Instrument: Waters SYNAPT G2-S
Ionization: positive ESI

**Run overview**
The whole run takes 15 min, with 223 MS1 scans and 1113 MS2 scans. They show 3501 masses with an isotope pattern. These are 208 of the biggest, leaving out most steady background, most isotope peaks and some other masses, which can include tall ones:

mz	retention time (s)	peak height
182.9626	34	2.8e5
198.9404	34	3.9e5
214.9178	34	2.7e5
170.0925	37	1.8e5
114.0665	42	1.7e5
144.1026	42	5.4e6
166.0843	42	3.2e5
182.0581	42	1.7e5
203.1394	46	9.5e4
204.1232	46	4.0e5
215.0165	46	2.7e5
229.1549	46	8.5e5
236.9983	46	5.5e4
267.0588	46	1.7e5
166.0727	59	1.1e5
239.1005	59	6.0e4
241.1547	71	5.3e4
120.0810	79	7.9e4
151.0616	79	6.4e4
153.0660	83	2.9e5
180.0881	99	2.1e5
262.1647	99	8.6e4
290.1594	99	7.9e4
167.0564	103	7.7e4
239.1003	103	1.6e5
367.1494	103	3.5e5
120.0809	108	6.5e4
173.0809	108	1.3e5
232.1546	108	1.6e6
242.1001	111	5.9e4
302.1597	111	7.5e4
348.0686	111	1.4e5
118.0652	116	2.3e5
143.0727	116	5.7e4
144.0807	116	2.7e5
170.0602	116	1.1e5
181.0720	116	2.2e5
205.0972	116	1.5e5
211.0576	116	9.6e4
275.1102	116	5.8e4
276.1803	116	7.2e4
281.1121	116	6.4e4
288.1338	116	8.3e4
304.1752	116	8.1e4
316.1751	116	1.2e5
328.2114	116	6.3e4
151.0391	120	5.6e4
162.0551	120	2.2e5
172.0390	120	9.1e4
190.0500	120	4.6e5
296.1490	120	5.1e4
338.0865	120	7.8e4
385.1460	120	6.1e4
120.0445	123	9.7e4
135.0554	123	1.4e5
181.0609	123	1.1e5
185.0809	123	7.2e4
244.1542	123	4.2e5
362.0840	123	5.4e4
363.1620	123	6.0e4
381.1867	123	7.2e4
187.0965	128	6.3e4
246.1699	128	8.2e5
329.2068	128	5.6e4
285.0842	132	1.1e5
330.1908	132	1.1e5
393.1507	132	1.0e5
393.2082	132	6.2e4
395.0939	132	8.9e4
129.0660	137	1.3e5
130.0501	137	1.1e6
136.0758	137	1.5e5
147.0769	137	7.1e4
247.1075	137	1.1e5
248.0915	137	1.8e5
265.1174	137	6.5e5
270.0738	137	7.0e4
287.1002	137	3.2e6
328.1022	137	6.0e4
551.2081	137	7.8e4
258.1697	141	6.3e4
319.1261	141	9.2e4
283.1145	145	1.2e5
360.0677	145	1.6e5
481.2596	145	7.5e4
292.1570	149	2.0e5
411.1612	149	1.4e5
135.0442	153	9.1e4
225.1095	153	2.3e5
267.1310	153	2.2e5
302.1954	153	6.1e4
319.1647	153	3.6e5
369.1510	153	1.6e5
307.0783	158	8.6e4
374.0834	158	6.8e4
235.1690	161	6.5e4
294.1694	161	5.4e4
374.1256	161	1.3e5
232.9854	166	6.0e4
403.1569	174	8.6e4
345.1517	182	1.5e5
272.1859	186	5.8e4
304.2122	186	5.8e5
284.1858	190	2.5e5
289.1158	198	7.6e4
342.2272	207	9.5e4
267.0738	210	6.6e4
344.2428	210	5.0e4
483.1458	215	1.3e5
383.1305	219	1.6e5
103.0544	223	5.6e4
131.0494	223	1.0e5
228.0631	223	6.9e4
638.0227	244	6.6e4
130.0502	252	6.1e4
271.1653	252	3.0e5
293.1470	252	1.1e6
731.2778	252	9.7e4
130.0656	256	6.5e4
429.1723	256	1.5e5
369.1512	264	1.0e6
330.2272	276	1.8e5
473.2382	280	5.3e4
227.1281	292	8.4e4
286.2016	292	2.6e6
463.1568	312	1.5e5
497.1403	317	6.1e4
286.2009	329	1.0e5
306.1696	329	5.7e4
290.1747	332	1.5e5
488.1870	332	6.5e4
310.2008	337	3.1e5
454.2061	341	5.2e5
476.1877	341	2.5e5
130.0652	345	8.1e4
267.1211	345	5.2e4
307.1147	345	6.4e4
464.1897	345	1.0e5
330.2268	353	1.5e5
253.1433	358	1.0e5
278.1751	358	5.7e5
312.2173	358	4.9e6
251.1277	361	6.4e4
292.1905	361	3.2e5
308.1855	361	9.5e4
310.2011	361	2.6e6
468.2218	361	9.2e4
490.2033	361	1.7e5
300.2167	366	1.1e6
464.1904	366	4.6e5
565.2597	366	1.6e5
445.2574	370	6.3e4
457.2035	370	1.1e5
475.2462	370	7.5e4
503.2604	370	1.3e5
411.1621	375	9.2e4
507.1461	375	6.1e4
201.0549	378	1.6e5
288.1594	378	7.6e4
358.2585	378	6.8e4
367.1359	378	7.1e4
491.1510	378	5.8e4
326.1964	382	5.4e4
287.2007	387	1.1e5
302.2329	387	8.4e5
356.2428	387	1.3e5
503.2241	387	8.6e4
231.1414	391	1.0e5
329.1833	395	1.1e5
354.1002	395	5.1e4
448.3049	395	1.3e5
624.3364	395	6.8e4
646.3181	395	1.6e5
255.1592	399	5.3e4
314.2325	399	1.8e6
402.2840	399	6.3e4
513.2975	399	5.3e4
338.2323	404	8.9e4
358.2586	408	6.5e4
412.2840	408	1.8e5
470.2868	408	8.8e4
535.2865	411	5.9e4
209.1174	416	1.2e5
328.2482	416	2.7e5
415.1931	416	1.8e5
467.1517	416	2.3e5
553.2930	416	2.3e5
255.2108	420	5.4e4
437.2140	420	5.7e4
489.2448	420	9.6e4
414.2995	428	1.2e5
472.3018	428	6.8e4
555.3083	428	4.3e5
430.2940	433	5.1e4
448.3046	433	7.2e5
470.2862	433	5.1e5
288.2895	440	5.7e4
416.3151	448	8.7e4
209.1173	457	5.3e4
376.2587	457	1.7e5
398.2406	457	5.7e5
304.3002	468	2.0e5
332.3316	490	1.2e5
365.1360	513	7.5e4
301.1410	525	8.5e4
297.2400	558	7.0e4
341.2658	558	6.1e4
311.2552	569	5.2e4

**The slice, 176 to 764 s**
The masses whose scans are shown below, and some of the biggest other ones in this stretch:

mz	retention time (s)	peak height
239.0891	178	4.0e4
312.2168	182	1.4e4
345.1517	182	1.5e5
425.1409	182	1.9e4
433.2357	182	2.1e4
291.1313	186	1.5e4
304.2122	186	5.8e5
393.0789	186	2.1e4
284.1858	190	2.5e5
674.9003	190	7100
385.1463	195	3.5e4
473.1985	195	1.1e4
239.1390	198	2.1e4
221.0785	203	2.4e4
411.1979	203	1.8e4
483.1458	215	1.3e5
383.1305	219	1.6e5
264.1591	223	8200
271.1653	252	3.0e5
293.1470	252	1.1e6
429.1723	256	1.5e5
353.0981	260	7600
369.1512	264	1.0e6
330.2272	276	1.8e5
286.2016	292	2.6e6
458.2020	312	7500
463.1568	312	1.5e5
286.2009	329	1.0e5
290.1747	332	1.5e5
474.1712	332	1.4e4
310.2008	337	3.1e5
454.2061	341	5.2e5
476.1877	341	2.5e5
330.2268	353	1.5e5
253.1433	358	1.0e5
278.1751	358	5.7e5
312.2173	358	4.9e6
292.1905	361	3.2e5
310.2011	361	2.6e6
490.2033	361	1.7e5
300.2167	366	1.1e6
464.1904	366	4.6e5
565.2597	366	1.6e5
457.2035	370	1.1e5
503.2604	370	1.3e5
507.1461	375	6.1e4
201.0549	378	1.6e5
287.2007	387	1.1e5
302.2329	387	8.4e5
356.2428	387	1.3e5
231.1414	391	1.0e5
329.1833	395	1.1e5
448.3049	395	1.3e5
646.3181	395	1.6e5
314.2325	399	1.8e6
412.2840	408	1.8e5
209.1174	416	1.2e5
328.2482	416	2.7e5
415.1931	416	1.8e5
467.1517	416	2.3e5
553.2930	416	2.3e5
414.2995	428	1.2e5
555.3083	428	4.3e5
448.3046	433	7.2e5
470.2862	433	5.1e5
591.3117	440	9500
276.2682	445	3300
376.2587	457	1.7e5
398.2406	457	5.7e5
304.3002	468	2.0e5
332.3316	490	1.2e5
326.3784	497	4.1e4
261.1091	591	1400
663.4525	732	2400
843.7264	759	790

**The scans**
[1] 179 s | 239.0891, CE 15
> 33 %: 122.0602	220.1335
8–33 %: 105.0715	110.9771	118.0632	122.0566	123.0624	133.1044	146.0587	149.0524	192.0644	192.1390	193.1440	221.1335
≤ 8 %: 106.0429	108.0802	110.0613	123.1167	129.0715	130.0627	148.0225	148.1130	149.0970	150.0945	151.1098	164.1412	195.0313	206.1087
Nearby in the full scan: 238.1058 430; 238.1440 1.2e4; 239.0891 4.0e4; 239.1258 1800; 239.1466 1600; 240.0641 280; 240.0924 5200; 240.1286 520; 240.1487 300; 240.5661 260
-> Not annotated.

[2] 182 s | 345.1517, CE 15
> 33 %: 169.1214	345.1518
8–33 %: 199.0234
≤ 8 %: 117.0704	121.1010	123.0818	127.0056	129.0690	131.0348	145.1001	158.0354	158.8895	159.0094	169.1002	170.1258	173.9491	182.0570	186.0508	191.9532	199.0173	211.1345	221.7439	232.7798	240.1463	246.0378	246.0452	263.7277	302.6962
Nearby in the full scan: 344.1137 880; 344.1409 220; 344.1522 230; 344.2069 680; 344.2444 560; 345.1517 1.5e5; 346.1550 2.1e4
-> Ion formula probably C14H26NaO8+. This scan alone may not settle the call. (p = 0.80).
Peak formulas, by exact mass:
345.1518 C14H26NaO8+ (precursor)
211.1345 C12H19O3+
131.0348 C5H7O4+
123.0818 C8H11O+
121.1010 C9H13+
117.0704 C9H9+

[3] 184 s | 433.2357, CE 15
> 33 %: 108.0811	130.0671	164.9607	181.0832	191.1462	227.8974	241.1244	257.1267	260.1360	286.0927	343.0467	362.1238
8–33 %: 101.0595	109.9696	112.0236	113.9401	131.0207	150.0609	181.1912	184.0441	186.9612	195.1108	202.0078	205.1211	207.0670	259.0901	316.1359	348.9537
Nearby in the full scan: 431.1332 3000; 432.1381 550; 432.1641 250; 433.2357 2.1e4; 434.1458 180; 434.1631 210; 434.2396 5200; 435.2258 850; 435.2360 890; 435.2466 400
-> Ion formula probably C20H37N2O6S+. This scan alone may not settle the call.

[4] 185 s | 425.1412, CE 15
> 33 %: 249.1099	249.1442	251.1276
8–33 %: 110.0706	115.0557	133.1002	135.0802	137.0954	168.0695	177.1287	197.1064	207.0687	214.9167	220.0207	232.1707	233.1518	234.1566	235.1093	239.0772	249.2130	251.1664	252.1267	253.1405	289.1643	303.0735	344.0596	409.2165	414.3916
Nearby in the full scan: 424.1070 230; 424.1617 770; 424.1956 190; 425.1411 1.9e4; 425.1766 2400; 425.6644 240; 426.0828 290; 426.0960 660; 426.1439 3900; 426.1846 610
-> Ion formula probably C18H26NaO10+. This scan alone may not settle the call. (p = 0.70).
Peak formulas, by exact mass:
303.0735 C12H15O9+
253.1405 C12H22NaO4+
251.1664 C15H23O3+
249.1442 C13H22NaO3+
249.1099 C12H18NaO4+
239.0772 C8H15O8+
177.1287 C12H17O+
137.0954 C9H13O+
135.0802 C9H11O+
115.0557 C9H7+

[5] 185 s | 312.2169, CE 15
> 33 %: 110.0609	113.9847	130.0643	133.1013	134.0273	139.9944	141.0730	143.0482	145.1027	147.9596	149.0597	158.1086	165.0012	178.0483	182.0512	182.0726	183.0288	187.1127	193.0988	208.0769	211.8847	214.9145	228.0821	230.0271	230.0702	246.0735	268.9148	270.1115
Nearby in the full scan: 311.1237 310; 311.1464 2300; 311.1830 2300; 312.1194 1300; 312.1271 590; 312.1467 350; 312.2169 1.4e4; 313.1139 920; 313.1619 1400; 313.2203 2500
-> Ion formula probably C17H30NO4+. Some main peaks are unassigned, so the spectrum may be mixed.

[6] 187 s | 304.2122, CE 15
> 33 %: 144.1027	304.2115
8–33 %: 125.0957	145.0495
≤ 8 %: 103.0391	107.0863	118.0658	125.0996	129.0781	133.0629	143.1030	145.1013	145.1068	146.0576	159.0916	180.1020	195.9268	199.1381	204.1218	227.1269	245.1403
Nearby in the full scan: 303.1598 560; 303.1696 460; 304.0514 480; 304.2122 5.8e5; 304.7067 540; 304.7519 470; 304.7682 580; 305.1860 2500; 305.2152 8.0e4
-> Likely the lipid CAR 8:0;O (C15H29NO5, [M+H]+). (p = 0.71).
Peak formulas, by exact mass:
304.2115 C15H30NO5+ (precursor)
245.1403 C12H21O5+ loss of C3H9N
227.1269 C12H19O4+
204.1218 C9H18NO4+
145.0495 C6H9O4+
144.1027 C7H14NO2+
125.0957 C8H13O+
118.0658 C8H8N+
107.0863 C8H11+
103.0391 C4H7O3+

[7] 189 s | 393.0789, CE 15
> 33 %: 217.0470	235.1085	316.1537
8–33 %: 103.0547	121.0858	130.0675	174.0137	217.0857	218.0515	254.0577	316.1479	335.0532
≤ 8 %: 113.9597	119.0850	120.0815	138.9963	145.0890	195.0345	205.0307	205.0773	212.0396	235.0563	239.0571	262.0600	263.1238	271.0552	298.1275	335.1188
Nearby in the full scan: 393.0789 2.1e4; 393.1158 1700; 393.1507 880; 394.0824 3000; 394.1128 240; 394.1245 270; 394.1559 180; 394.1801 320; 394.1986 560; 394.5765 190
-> Ion formula probably C16H18NaO10+. (p = 0.57).
Peak formulas, by exact mass:
239.0571 C11H11O6+
235.0563 C10H12NaO5+
217.0857 C13H13O3+
217.0470 C10H10NaO4+
205.0307 C5H10NaO7+
121.0858 C5H13O3+
119.0850 C9H11+
103.0547 C8H7+

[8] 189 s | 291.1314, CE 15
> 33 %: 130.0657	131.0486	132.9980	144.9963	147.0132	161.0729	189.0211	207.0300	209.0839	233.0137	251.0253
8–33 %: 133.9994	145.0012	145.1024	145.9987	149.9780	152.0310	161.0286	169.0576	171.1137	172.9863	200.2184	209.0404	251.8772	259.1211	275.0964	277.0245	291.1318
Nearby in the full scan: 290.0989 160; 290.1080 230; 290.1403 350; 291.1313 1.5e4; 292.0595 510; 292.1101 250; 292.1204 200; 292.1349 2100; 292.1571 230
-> Unknown.

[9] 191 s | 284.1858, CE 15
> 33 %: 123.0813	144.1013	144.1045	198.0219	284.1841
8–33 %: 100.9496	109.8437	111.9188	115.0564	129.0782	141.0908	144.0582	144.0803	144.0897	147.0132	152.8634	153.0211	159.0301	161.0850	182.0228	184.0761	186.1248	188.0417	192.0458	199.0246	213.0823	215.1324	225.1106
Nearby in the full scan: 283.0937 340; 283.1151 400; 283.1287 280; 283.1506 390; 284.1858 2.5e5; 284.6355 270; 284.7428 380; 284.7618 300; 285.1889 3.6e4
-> Ion formula probably C15H26NO4+. This scan alone may not settle the call. Some main peaks are unassigned, so the spectrum may be mixed.

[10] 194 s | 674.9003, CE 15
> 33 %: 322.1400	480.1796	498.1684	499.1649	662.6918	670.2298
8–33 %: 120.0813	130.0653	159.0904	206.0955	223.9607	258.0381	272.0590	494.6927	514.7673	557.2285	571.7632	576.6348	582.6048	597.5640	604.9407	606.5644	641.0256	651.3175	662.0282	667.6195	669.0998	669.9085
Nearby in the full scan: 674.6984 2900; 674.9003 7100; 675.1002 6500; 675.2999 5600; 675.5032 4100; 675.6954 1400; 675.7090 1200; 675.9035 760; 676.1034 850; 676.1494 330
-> By mass alone: 130.0653 C9H8N+, 120.0813 C8H10N+. Commonly read as 130.0653 (indole methylene), 120.0813 (phenylalanine immonium), though other structures fit. The spectrum may be mixed.

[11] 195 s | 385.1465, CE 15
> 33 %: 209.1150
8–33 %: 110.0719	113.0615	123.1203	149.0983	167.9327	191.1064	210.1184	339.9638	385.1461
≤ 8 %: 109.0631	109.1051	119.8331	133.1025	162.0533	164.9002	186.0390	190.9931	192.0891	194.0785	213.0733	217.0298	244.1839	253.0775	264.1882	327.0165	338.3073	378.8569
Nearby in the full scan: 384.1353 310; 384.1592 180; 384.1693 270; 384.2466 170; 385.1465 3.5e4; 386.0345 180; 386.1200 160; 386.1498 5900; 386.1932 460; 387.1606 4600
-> Ion formula probably C16H26NaO9+. (p = 0.57).
Peak formulas, by exact mass:
385.1461 C16H26NaO9+ (precursor)
213.0733 C8H14NaO5+
209.1150 C10H18NaO3+
191.1064 C12H15O2+
133.1025 C10H13+
109.0631 C5H10NaO+

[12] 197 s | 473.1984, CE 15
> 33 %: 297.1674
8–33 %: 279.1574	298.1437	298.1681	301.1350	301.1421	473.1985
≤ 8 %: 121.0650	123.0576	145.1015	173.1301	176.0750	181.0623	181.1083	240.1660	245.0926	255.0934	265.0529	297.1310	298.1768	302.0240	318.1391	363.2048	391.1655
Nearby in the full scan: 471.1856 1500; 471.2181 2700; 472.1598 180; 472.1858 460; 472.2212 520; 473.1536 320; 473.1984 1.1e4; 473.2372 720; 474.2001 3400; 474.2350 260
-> C20H34NaO11+; most likely C20H34O11 as [M+Na]+. No structure assigned. This scan alone may not settle the call. (p = 0.74).
Peak formulas, by exact mass:
473.1985 C20H34NaO11+ (precursor)
301.1421 C18H21O4+
297.1674 C14H26NaO5+
181.1083 C7H17O5+
145.1015 C11H13+

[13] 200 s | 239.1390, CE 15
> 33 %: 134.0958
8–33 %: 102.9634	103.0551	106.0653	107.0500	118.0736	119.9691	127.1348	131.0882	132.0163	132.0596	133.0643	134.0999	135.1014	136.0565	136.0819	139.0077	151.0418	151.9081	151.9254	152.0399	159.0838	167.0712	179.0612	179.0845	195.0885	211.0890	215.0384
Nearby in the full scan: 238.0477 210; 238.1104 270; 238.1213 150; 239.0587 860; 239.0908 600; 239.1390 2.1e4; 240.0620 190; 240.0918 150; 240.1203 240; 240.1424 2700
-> The ion is C12H19N2O3+. This scan alone may not settle the call. Some main peaks are unassigned, so the spectrum may be mixed.

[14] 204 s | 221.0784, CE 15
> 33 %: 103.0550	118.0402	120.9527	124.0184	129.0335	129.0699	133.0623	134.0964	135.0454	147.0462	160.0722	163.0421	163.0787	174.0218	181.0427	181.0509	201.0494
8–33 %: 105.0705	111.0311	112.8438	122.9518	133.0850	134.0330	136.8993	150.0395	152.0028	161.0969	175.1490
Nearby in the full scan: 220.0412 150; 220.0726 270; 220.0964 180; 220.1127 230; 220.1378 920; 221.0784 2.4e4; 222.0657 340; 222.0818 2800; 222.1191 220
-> Ion formula probably C10H14NaO4+. Another ion of the same compound would help confirm this. Some main peaks are unassigned, so the spectrum may be mixed.

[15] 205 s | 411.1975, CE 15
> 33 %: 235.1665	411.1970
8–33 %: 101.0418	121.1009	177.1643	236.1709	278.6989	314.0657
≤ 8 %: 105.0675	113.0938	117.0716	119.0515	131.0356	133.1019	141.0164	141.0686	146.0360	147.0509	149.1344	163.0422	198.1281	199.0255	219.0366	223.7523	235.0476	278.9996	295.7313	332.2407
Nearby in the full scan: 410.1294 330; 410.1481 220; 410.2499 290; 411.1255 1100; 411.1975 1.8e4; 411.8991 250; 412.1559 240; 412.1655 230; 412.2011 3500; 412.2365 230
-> Precursor loses C6H8O6 to 235.1665. By mass alone: 133.1019 C10H13+.

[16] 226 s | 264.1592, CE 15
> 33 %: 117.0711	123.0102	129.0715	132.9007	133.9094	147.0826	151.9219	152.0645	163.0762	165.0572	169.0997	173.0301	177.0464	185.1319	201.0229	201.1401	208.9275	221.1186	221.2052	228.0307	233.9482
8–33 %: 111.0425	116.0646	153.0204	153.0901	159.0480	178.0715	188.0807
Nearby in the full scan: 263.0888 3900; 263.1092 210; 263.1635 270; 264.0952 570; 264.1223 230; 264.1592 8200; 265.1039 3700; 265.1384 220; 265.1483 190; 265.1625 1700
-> Ion formula probably C15H22NO3+. Some main peaks are unassigned, so the spectrum may be mixed.

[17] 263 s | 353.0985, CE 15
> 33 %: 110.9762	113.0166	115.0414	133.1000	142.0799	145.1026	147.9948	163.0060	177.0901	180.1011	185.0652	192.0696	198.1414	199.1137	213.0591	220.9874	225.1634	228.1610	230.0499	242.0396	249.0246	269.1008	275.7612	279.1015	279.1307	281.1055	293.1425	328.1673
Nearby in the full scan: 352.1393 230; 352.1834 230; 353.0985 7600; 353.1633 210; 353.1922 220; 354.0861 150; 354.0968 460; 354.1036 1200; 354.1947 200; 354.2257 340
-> Ion formula probably C16H19N2O5S+. What was isolated is the M+2 isotope of that ion. (p = 0.64)

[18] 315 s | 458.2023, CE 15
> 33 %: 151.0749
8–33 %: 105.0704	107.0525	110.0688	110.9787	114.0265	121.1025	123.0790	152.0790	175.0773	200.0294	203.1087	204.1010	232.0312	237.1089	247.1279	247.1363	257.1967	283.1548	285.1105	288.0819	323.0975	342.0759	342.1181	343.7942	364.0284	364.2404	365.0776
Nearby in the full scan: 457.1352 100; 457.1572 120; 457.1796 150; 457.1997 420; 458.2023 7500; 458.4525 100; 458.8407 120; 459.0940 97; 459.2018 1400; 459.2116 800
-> C21H32NO10+; most likely C21H28O10 as [M+NH4]+. No structure assigned. (p = 0.93). Likely class: Organooxygen compounds. This scan alone may not settle the call.
Peak formulas, by exact mass:
342.1181 C15H20NO8+
323.0975 C12H19O10+
283.1548 C15H23O5+
232.0312 C4H10NO10+
204.1010 C12H14NO2+
151.0749 C9H11O2+
121.1025 C9H13+
105.0704 C8H9+
Ranked candidates for C21H28O10 [M+NH4]+:
gamma-CEHC glucuronide, Cc1c(OC2OC(C(=O)O)C(O)C(O)C2O)cc2c(c1C)OC(C)(CCC(=O)O)CC2: 0.40
not listed: 0.60

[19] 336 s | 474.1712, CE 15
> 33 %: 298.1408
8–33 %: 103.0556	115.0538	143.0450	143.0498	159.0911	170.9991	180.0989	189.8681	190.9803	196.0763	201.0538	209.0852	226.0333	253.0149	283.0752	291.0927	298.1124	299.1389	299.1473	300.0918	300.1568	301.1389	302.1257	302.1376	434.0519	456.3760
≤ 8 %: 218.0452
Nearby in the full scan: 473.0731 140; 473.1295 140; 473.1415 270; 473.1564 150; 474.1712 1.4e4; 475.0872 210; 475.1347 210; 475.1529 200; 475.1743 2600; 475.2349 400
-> C22H29NNaO9+; most likely C22H29NO9 as [M+Na]+. No structure assigned. (p = 0.84). Likely class: Organooxygen compounds. Another ion of the same compound would help confirm this.
Peak formulas, by exact mass:
302.1257 C13H20NO7+
301.1389 C16H22NaO4+
300.1568 C16H23NNaO3+
298.1408 C16H21NNaO3+
298.1124 C10H20NO9+
218.0452 C11H8NO4+
196.0763 C13H10NO+
180.0989 C8H15NNaO2+
143.0498 C10H7O+
115.0538 C9H7+
103.0556 C8H7+

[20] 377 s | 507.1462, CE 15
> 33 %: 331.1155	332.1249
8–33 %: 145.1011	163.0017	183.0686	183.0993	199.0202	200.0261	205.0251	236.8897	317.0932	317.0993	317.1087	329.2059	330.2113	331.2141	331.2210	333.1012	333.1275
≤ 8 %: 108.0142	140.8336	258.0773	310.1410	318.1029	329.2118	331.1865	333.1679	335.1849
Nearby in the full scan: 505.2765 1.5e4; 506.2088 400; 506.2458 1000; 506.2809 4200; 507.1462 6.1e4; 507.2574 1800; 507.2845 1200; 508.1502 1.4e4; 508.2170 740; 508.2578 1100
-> Ion formula probably C22H28NaO12+. (p = 0.72).
Peak formulas, by exact mass:
333.1012 C10H21O12+
331.1155 C16H20NaO6+
317.1087 C10H21O11+
317.0993 C15H18NaO6+
199.0202 C6H8NaO6+
183.0993 C8H16NaO3+
145.1011 C11H13+

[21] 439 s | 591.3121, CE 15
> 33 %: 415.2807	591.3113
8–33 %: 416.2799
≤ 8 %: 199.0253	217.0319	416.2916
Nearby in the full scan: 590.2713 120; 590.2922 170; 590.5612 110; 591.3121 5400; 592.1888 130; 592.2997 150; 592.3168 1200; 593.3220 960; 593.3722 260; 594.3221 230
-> C30H48O10, [M+Na]+: C12(C)C(O)CC3C(CCC4CC(OC5OC(C(=O)O)C(O)C(O)C5O)CCC43C)C1CCC2C(C)CCC(=O)O or an isomer (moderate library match). Compound class: Lipids and lipid-like molecules > Steroids and steroid derivatives.
Peak formulas, by exact mass:
591.3113 C30H48NaO10+ (precursor)
415.2807 C24H40NaO4+
217.0319 C6H10NaO7+
199.0253 C8H7O6+

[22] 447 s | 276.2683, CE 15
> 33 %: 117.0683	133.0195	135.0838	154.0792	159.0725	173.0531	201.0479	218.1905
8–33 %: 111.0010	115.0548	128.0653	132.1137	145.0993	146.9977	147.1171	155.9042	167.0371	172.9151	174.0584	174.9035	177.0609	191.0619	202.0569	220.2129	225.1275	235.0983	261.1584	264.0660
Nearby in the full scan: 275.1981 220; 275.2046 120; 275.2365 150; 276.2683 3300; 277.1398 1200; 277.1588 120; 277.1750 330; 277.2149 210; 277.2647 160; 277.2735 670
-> By mass alone: 147.1171 C11H15+.

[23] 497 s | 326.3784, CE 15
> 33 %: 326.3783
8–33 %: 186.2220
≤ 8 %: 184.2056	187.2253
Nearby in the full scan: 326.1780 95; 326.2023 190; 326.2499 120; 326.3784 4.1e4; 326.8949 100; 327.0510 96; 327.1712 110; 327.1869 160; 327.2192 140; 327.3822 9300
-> Didecyl-dimethylammonium, CCCCCCCCCC[N+](C)(C)CCCCCCCCCC or a close isomer (C22H48N, [M]+). (p = 0.96). Likely class: Organonitrogen compounds.
Peak formulas, by exact mass:
326.3783 C22H48N+ (precursor)
186.2220 C12H28N+
184.2056 C12H26N+

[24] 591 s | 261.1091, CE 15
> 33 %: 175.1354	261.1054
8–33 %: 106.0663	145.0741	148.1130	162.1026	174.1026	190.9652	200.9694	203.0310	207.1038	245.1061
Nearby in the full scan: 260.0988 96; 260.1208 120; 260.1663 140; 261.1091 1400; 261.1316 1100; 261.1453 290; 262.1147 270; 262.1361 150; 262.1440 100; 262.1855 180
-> By mass alone: 106.0663 C7H8N+. The spectrum may be mixed.

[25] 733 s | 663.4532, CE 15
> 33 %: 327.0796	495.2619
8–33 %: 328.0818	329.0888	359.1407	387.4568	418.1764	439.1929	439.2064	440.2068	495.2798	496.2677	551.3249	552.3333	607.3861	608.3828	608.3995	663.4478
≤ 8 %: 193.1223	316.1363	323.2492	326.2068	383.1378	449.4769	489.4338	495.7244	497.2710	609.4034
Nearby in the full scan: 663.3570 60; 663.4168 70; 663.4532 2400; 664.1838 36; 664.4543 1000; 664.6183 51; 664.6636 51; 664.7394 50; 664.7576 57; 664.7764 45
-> The ion is C42H64O4P+. (p = 0.98). Likely class: Organic phosphoric acids and derivatives.
Peak formulas, by exact mass:
663.4478 C42H64O4P+ (precursor)
609.4034 C38H58O4P+ loss of C4H6
551.3249 C34H48O4P+
495.2619 C30H40O4P+
439.2064 C26H32O4P+
383.1378 C22H24O4P+
Ranked candidates for C42H63O4P [M+H]+:
Tris(2,4-di-tert-butylphenyl)phosphate, CC(C)(C)c1ccc(OP(=O)(Oc2ccc(C(C)(C)C)cc2C(C)(C)C)Oc2ccc(C(C)(C)C)cc2C(C)(C)C)c(C(C)(C)C)c1: 0.31
tris(2,6-ditert-butylphenyl) phosphate, CC(C)(C)c1cccc(C(C)(C)C)c1OP(=O)(Oc1c(C(C)(C)C)cccc1C(C)(C)C)Oc1c(C(C)(C)C)cccc1C(C)(C)C: 0.08
tris(2,5-ditert-butylphenyl) phosphate, CC(C)(C)c1ccc(C(C)(C)C)c(OP(=O)(Oc2cc(C(C)(C)C)ccc2C(C)(C)C)Oc2cc(C(C)(C)C)ccc2C(C)(C)C)c1: 0.04
tris(2,3-ditert-butylphenyl) phosphate, CC(C)(C)c1cccc(OP(=O)(Oc2cccc(C(C)(C)C)c2C(C)(C)C)Oc2cccc(C(C)(C)C)c2C(C)(C)C)c1C(C)(C)C: 0.03
not listed: 0.54

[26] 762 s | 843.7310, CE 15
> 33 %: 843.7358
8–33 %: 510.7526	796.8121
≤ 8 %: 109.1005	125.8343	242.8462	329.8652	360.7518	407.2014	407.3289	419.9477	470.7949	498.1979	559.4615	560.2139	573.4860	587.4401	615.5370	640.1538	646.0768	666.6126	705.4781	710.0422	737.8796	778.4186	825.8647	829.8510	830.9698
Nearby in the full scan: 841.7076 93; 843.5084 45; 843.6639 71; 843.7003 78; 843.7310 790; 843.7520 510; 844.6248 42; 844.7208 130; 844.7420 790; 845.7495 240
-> Ion formula probably C53H96NO6+. What was isolated is the M+1 isotope of that ion. The spectrum may be mixed.

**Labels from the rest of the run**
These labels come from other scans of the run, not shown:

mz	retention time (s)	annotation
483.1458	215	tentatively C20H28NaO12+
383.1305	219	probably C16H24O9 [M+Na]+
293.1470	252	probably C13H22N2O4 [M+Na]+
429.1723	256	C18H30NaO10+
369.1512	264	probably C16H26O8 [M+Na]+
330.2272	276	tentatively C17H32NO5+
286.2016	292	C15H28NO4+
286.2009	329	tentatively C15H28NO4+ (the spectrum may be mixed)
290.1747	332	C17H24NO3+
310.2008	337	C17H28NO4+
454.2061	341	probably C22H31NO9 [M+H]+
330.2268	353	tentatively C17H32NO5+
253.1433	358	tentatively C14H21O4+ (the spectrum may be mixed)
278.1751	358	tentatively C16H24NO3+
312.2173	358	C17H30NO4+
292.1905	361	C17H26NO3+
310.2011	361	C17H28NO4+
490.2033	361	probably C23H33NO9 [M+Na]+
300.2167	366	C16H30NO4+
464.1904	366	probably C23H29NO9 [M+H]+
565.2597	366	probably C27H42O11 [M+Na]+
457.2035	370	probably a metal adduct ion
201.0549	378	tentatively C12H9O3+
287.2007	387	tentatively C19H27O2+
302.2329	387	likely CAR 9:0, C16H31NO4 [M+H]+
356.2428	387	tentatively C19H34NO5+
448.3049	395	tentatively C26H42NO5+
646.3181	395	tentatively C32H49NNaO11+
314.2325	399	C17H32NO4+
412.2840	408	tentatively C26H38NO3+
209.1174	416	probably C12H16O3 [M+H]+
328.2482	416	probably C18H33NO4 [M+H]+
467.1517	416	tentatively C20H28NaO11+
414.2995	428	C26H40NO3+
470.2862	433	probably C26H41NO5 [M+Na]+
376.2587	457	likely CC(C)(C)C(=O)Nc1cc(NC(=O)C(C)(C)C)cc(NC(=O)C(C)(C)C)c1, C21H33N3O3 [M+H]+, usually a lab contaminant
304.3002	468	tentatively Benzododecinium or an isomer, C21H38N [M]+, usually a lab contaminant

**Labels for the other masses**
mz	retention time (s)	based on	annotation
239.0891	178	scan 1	not assigned
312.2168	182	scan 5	tentatively C17H30NO4+ (the spectrum may be mixed)
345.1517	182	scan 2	tentatively C14H26NaO8+
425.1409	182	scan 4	tentatively C18H26NaO10+
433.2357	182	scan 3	tentatively C20H37N2O6S+
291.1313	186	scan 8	not assigned
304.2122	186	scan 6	likely CAR 8:0;O, C15H29NO5 [M+H]+
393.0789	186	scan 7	tentatively C16H18NaO10+
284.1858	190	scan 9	tentatively C15H26NO4+ (the spectrum may be mixed)
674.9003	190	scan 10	not assigned
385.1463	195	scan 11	tentatively C16H26NaO9+
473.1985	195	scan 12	probably C20H34O11 [M+Na]+
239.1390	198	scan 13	probably C12H19N2O3+ (the spectrum may be mixed)
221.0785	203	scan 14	tentatively C10H14NaO4+ (the spectrum may be mixed)
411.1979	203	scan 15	not assigned
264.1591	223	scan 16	tentatively C15H22NO3+ (the spectrum may be mixed)
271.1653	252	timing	probably [M+H]+ of the molecule that gives 293.1470 (C13H22N2O4)
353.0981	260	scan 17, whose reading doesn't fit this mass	not assigned
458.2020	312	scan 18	probably C21H28O10 [M+NH4]+
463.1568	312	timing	probably [M+Na]+ of the molecule that gives 458.2020 (C21H28O10)
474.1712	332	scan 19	probably C22H29NO9 [M+Na]+
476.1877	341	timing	probably [M+Na]+ of the molecule that gives 454.2061 (C22H31NO9)
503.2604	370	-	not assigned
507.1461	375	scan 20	tentatively C22H28NaO12+
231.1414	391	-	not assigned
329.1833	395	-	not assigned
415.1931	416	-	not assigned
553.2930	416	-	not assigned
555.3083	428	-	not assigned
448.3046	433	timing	probably [M+H]+ of the molecule that gives 470.2862 (C26H41NO5)
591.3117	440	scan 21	tentatively CC(CCC(=O)O)C1CCC2C3CCC4CC(OC5OC(C(=O)O)C(O)C(O)C5O)CCC4(C)C3CC(O)C12C or an isomer, C30H48O10 [M+Na]+
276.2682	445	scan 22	not assigned
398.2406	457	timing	probably [M+Na]+ of the molecule that gives 376.2587 (C21H33N3O3), usually a lab contaminant
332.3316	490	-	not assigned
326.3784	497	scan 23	Didecyl-dimethylammonium or an isomer, C22H48N [M]+, usually a lab contaminant
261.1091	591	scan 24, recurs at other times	not assigned (perhaps background, or a peak's tail)
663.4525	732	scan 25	C42H64O4P+
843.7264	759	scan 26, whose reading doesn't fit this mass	not assigned

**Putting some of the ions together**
- At 252 s, 2 masses probably come from one molecule, C13H22N2O4: 293.1470 [M+Na]+ and 271.1653 [M+H]+.
- At 312 s, 2 masses probably come from one molecule, C21H28O10: 458.2020 [M+NH4]+ and 463.1568 [M+Na]+.
- At 341 s, 2 masses probably come from one molecule, C22H31NO9: 454.2061 [M+H]+ and 476.1877 [M+Na]+.
- At 433 s, 2 masses probably come from one molecule, C26H41NO5: 470.2862 [M+Na]+ and 448.3046 [M+H]+.
- At 457 s, 2 masses probably come from one molecule, likely CC(C)(C)C(=O)Nc1cc(NC(=O)C(C)(C)C)cc(NC(=O)C(C)(C)C)c1 (C21H33N3O3), usually a lab contaminant: 376.2587 [M+H]+ and 398.2406 [M+Na]+.